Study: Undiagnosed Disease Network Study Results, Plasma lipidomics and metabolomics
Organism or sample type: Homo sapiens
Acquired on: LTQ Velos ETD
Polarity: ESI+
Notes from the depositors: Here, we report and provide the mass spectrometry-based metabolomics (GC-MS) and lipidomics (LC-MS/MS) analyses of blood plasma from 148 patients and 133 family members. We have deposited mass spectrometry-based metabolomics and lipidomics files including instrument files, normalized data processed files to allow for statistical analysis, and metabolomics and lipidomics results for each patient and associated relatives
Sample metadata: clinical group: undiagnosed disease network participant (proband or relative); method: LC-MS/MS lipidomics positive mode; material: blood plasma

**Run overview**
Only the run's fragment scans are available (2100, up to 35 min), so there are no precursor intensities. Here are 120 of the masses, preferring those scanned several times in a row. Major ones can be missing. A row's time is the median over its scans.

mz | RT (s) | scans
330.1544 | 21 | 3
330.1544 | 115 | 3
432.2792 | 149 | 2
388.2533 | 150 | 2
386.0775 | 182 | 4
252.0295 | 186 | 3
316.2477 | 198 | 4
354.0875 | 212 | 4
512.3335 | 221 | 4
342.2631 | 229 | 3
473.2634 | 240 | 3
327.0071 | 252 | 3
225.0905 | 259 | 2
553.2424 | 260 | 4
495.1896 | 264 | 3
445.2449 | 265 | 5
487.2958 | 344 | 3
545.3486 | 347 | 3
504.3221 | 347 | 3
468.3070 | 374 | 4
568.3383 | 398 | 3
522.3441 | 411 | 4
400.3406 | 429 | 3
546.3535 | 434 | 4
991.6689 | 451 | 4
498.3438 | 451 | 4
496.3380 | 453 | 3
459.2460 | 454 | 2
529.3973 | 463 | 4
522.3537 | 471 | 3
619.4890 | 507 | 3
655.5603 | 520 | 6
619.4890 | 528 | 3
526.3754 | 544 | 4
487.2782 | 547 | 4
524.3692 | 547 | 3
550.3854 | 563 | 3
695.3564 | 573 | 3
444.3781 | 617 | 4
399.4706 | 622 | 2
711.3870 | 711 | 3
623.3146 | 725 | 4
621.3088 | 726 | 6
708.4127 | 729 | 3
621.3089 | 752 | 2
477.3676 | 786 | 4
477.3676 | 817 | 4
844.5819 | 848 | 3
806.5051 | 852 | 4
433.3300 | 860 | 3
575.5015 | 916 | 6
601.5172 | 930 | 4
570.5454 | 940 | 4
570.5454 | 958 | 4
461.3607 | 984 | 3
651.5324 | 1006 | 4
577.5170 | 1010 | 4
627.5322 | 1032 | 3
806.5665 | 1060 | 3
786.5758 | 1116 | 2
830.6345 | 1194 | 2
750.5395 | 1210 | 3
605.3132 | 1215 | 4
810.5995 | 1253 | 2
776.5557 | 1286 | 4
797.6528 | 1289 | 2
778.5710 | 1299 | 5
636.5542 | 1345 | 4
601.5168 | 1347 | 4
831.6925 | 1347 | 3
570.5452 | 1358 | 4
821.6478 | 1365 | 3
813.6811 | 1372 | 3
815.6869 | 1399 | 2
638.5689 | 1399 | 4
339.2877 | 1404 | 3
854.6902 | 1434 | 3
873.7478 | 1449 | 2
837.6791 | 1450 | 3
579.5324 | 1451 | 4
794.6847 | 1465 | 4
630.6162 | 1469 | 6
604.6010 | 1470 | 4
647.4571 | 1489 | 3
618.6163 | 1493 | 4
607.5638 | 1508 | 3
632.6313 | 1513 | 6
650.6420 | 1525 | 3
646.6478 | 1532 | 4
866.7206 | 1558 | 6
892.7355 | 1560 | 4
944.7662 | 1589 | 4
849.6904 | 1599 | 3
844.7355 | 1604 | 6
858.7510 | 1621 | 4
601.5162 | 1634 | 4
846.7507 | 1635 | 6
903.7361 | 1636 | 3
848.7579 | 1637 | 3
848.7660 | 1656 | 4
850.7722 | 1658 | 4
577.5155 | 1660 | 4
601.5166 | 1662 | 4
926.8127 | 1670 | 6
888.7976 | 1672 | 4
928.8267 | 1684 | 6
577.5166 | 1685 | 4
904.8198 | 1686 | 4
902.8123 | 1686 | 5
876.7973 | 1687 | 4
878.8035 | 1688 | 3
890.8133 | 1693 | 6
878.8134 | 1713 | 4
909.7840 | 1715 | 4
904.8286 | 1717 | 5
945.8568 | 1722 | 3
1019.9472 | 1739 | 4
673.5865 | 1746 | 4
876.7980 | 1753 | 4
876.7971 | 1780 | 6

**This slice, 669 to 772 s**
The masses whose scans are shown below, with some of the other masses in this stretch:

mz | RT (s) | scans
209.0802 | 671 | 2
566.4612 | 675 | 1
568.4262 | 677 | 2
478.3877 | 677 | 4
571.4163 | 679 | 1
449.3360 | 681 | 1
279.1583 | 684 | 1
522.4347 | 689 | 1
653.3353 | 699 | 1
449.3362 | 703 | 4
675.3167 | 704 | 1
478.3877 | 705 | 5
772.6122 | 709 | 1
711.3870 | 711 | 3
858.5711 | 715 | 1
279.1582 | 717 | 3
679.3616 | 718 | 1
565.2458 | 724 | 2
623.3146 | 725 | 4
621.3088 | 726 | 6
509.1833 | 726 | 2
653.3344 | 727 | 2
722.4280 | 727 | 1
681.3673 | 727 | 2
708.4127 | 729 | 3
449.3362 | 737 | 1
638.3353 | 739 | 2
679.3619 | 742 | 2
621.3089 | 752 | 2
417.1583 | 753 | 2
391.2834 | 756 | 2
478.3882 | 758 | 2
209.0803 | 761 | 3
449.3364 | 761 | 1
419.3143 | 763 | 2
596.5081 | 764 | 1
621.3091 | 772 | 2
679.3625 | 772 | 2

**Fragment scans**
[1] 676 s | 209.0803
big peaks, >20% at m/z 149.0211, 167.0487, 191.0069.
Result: Tentative composition C11H13O4+. Some main peaks are unassigned, so the spectrum may be mixed.

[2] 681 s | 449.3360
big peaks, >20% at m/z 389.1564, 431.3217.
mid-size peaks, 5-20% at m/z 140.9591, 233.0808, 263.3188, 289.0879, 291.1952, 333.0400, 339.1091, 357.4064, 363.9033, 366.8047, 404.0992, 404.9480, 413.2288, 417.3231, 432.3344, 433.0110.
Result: Tentative composition C26H45N2O4+.

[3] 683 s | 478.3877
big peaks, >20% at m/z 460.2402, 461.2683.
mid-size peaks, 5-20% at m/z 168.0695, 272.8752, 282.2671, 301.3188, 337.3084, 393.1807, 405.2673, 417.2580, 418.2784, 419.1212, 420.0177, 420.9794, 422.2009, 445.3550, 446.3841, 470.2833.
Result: Tentative composition C29H52NO4+. Some main peaks are unassigned, so the spectrum may be mixed.

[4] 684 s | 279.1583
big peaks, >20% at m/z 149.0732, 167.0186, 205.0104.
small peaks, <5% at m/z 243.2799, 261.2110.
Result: The ion is C16H23O4+. This scan alone may not settle the call. Some main peaks are unassigned, so the spectrum may be mixed.

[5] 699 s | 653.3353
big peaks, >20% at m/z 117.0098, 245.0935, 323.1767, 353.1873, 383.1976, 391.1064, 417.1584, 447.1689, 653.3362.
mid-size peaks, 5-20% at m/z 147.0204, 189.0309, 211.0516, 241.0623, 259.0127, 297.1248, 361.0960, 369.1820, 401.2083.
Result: Tentative composition C34H55O8P2+. (p = 0.57).
Peak formulas, by exact mass:
- 147.0204 C5H8O3P+
- 189.0309 C7H10O4P+
- 211.0516 C10H12O3P+
- 241.0623 C11H14O4P+
- 245.0935 C11H18O4P+
- 259.0127 C6H13O7P2+
- 297.1248 C15H22O4P+
- 323.1767 C18H28O3P+
- 353.1873 C19H30O4P+
- 361.0960 C15H23O6P2+
- 369.1820 C19H30O5P+
- 383.1976 C20H32O5P+
- 391.1064 C16H25O7P2+
- 417.1584 C19H31O6P2+
- 447.1689 C20H33O7P2+
- 653.3362 C34H55O8P2+ (precursor)

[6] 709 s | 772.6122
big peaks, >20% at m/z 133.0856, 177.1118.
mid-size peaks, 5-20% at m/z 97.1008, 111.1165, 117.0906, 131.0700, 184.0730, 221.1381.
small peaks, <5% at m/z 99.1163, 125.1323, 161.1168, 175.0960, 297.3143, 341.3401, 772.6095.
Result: [M+NH4]+ of C40H82O12; a weak lead is CCCCCCCCCCCCCCCCCCOCCOCCOCCOCCOCCOCCOCCOCCOCCOCCOCCO or something close to it. (p = 0.60). Class: Organooxygen compounds.
Peak formulas, by exact mass:
- 97.1008 C7H13+
- 111.1165 C8H15+
- 117.0906 C6H13O2+
- 131.0700 C6H11O3+
- 133.0856 C6H13O3+
- 177.1118 C8H17O4+
- 221.1381 C10H21O5+
- 772.6095 C40H86NO12+ (precursor)

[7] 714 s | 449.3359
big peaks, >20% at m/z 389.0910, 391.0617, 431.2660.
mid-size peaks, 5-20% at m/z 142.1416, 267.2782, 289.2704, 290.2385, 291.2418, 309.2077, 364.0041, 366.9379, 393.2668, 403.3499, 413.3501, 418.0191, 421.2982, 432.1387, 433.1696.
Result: Tentative composition C26H45N2O4+. This scan alone may not settle the call. Some main peaks are unassigned, so the spectrum may be mixed.

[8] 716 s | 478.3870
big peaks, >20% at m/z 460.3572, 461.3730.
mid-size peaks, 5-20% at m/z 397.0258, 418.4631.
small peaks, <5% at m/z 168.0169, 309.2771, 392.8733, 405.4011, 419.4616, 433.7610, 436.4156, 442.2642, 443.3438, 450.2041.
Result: Tentative composition C29H52NO4+. This scan alone may not settle the call. Some main peaks are unassigned, so the spectrum may be mixed.

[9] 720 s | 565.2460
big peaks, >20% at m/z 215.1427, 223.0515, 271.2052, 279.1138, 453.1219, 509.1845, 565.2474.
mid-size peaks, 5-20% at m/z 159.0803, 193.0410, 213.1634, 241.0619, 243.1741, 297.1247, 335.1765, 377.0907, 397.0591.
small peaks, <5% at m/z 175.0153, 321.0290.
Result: Tentative composition C29H43O7P2+. (p = 0.58).
Peak formulas, by exact mass:
- 159.0803 C11H11O+
- 213.1634 C16H21+
- 215.1427 C15H19O+
- 223.0515 C11H12O3P+
- 241.0619 C11H14O4P+
- 243.1741 C17H23O+
- 271.2052 C19H27O+
- 279.1138 C15H20O3P+
- 297.1247 C15H22O4P+
- 335.1765 C19H28O3P+
- 377.0907 C15H23O7P2+
- 397.0591 C17H19O7P2+
- 453.1219 C21H27O7P2+
- 509.1845 C25H35O7P2+ loss of C4H8
- 565.2474 C29H43O7P2+ (precursor)

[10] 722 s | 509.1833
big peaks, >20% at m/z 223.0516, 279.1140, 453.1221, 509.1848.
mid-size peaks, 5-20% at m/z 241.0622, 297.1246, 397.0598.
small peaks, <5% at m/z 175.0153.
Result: Likely metal adduct ion. (p = 0.66)

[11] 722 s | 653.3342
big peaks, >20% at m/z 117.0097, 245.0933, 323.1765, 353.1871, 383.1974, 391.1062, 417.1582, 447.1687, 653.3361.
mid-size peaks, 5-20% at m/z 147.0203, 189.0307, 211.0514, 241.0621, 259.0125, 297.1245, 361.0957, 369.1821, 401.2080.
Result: Tentative composition C34H55O8P2+. (p = 0.57).
Peak formulas, by exact mass:
- 147.0203 C5H8O3P+
- 189.0307 C7H10O4P+
- 211.0514 C10H12O3P+
- 241.0621 C11H14O4P+
- 245.0933 C11H18O4P+
- 259.0125 C6H13O7P2+
- 297.1245 C15H22O4P+
- 323.1765 C18H28O3P+
- 353.1871 C19H30O4P+
- 361.0957 C15H23O6P2+
- 369.1821 C19H30O5P+
- 383.1974 C20H32O5P+
- 391.1062 C16H25O7P2+
- 417.1582 C19H31O6P2+
- 447.1687 C20H33O7P2+
- 653.3361 C34H55O8P2+ (precursor)

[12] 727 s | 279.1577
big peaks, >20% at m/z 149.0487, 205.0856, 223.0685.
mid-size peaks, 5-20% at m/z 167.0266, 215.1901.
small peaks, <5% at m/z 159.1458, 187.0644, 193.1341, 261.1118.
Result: Tentative composition C16H23O4+. Some main peaks are unassigned, so the spectrum may be mixed.

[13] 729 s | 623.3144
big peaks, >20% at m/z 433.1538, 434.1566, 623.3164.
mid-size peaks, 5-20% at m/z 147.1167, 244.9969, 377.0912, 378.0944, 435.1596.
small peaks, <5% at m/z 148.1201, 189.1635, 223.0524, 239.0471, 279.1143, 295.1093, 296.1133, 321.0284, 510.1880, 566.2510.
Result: Tentative composition C33H51O7P2+. The selected precursor is its M+2 isotope peak.

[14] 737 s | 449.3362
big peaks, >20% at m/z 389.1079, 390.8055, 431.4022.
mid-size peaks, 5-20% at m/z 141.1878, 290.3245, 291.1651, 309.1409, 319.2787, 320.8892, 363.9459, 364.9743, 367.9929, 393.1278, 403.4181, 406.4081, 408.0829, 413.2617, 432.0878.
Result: Tentative composition C26H45N2O4+. This scan alone may not settle the call. Some main peaks are unassigned, so the spectrum may be mixed.

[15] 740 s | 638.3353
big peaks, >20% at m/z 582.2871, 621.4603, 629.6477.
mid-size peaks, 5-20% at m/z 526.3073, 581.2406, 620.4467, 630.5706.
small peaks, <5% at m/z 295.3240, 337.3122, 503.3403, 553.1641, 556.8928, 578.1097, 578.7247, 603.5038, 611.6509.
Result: Tentative composition C33H54NO7P2+. Another ion of the same compound would help confirm this. Some main peaks are unassigned, so the spectrum may be mixed.

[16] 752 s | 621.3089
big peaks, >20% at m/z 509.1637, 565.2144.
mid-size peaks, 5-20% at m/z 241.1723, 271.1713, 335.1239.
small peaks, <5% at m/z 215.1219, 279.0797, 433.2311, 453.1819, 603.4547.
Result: The ion is C33H51O7P2+. This scan alone may not settle the call. Some main peaks are unassigned, so the spectrum may be mixed.

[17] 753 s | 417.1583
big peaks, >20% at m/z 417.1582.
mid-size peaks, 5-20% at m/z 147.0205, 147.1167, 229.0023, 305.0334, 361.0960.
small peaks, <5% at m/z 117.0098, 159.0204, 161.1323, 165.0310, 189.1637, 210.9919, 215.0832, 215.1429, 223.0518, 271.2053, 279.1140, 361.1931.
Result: C19H31O6P2+; most likely C19H30O6P2 as [M+H]+. No structure assigned. (p = 0.81).
Peak formulas, by exact mass:
- 147.0205 C5H8O3P+
- 147.1167 C11H15+
- 159.0204 C6H8O3P+
- 161.1323 C12H17+
- 189.1637 C14H21+
- 210.9919 C5H9O5P2+
- 215.0832 C10H16O3P+
- 215.1429 C15H19O+
- 223.0518 C11H12O3P+
- 229.0023 C5H11O6P2+
- 279.1140 C15H20O3P+
- 305.0334 C11H15O6P2+
- 361.0960 C15H23O6P2+ loss of C4H8
- 417.1582 C19H31O6P2+ (precursor)
Candidates for C19H30O6P2 [M+H]+, with the chance of each:
- CC(C)(C)c1ccc(OP2OCC3(COP(O)OC3)CO2)c(C(C)(C)C)c1: 51%
- something else: 49%

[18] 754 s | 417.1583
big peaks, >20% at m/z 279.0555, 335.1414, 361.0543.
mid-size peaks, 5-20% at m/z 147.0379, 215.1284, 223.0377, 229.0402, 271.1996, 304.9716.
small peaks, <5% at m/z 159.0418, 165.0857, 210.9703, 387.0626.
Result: Tentative composition C19H31O6P2+. This scan alone may not settle the call. Some main peaks are unassigned, so the spectrum may be mixed.

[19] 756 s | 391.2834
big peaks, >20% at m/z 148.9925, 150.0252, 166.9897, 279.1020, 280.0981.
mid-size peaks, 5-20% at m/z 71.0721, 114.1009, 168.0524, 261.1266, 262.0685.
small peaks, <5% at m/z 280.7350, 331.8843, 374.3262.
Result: Tentative composition C24H39O4+. This scan alone may not settle the call. Some main peaks are unassigned, so the spectrum may be mixed.

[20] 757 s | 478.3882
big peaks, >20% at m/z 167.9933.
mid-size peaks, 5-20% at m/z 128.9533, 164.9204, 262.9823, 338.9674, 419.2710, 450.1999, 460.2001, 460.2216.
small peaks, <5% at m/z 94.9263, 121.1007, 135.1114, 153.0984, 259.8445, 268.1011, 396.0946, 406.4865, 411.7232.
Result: Tentative composition C29H52NO4+. This scan alone may not settle the call. Some main peaks are unassigned, so the spectrum may be mixed.

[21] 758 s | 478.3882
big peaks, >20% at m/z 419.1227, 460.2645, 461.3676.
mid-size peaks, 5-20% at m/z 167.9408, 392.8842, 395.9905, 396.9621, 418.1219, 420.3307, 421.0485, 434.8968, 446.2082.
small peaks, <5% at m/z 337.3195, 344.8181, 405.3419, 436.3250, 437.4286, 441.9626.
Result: Tentative composition C29H52NO4+. This scan alone may not settle the call. Some main peaks are unassigned, so the spectrum may be mixed.

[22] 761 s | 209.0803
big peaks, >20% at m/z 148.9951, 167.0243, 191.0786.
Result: The ion is C11H13O4+. This scan alone may not settle the call. Some main peaks are unassigned, so the spectrum may be mixed.

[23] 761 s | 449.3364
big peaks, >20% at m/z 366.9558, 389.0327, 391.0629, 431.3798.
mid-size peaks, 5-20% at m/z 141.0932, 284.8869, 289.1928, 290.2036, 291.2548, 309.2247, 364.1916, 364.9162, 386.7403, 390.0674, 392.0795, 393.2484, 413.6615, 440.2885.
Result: Tentative composition C26H45N2O4+. This scan alone may not settle the call. Some main peaks are unassigned, so the spectrum may be mixed.

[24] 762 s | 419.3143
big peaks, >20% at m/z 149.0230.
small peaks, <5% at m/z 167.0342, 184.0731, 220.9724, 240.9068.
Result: C26H43O4+; most likely C26H42O4 as [M+H]+. No structure assigned. (p = 0.82).
Peak formulas, by exact mass:
- 149.0230 C8H5O3+
Candidates for C26H42O4 [M+H]+, with the chance of each:
- Diisononyl phthalate, CC(C)CCCCCCOC(=O)c1ccccc1C(=O)OCCCCCCC(C)C: 14%
- CCCCC(C)COC(=O)c1ccccc1C(=O)OCCC(C)CC(C)CCCC: 11%
- Octyl decyl phthalate, CCCCCCCCCCOC(=O)c1ccccc1C(=O)OCCCCCCCC: 7%
- Dinonyl phthalate, CCCCCCCCCOC(=O)c1ccccc1C(=O)OCCCCCCCCC: 6%
- 2-octadecoxycarbonylbenzoic acid, CCCCCCCCCCCCCCCCCCOC(=O)c1ccccc1C(=O)O: 3%
- something else: 59%

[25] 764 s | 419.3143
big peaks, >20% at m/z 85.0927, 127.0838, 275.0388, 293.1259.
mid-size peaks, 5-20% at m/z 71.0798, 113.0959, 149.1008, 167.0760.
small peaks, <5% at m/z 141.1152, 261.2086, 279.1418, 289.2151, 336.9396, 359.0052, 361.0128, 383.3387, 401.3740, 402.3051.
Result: The ion is C26H43O4+. This scan alone may not settle the call. Some main peaks are unassigned, so the spectrum may be mixed.

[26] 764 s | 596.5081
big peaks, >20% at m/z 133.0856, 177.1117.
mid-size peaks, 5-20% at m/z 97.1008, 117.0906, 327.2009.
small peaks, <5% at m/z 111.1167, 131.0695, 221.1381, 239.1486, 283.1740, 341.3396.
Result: [M+NH4]+ of C32H66O8; a weak lead is CCCCCCCCCCCCCCCCCCOCCOCCOCCOCCOCCOCCOCCO or something close to it. (p = 0.68).
Peak formulas, by exact mass:
- 97.1008 C7H13+
- 111.1167 C8H15+
- 117.0906 C6H13O2+
- 327.2009 C14H31O8+

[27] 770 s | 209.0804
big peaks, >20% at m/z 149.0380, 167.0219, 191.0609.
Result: Tentative composition C11H13O4+. This scan alone may not settle the call. Some main peaks are unassigned, so the spectrum may be mixed.

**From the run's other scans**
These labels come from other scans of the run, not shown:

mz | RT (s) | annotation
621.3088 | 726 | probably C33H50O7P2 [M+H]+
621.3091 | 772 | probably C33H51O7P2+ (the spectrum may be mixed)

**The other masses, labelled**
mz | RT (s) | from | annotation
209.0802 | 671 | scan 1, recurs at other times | tentatively C11H13O4+ (the spectrum may be mixed) (perhaps background, or a peak's tail)
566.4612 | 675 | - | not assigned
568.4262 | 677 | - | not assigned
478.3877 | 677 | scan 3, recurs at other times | tentatively C29H52NO4+ (the spectrum may be mixed) (perhaps background, or a peak's tail)
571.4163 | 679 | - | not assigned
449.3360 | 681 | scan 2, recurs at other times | tentatively C26H45N2O4+ (perhaps background, or a peak's tail)
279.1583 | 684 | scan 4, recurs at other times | probably C16H23O4+ (the spectrum may be mixed) (perhaps background, or a peak's tail)
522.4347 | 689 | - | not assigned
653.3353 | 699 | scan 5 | tentatively C34H55O8P2+
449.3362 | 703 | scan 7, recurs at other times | tentatively C26H45N2O4+ (the spectrum may be mixed) (perhaps background, or a peak's tail)
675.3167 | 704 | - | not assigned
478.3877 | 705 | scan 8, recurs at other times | tentatively C29H52NO4+ (the spectrum may be mixed) (perhaps background, or a peak's tail)
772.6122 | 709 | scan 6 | tentatively CCCCCCCCCCCCCCCCCCOCCOCCOCCOCCOCCOCCOCCOCCOCCOCCOCCO or an isomer, C40H82O12 [M+NH4]+, usually a lab contaminant
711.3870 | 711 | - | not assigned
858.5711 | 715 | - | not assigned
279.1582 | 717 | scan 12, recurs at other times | tentatively C16H23O4+ (the spectrum may be mixed) (perhaps background, or a peak's tail)
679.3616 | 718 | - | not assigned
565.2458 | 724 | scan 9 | tentatively C29H43O7P2+
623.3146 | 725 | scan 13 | perhaps an isotope peak of C33H51O7P2+
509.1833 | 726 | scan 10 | probably a metal adduct ion
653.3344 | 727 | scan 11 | tentatively C34H55O8P2+
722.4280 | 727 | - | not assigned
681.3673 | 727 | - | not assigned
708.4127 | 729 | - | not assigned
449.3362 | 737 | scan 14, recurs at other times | tentatively C26H45N2O4+ (the spectrum may be mixed) (perhaps background, or a peak's tail)
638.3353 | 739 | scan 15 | tentatively C33H54NO7P2+ (the spectrum may be mixed)
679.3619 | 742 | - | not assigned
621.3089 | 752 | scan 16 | probably C33H51O7P2+ (the spectrum may be mixed)
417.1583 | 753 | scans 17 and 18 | probably C19H30O6P2 [M+H]+
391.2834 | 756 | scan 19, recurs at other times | tentatively C24H39O4+ (the spectrum may be mixed) (perhaps background, or a peak's tail)
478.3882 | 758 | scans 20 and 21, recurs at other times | tentatively C29H52NO4+ (the spectrum may be mixed) (perhaps background, or a peak's tail)
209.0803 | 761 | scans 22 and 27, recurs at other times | probably C11H13O4+ (the spectrum may be mixed) (perhaps background, or a peak's tail)
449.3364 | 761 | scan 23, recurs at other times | tentatively C26H45N2O4+ (the spectrum may be mixed) (perhaps background, or a peak's tail)
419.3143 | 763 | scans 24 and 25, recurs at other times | probably C26H42O4 [M+H]+ (perhaps background, or a peak's tail)
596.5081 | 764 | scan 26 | tentatively CCCCCCCCCCCCCCCCCCOCCOCCOCCOCCOCCOCCOCCO or an isomer, C32H66O8 [M+NH4]+, usually a lab contaminant
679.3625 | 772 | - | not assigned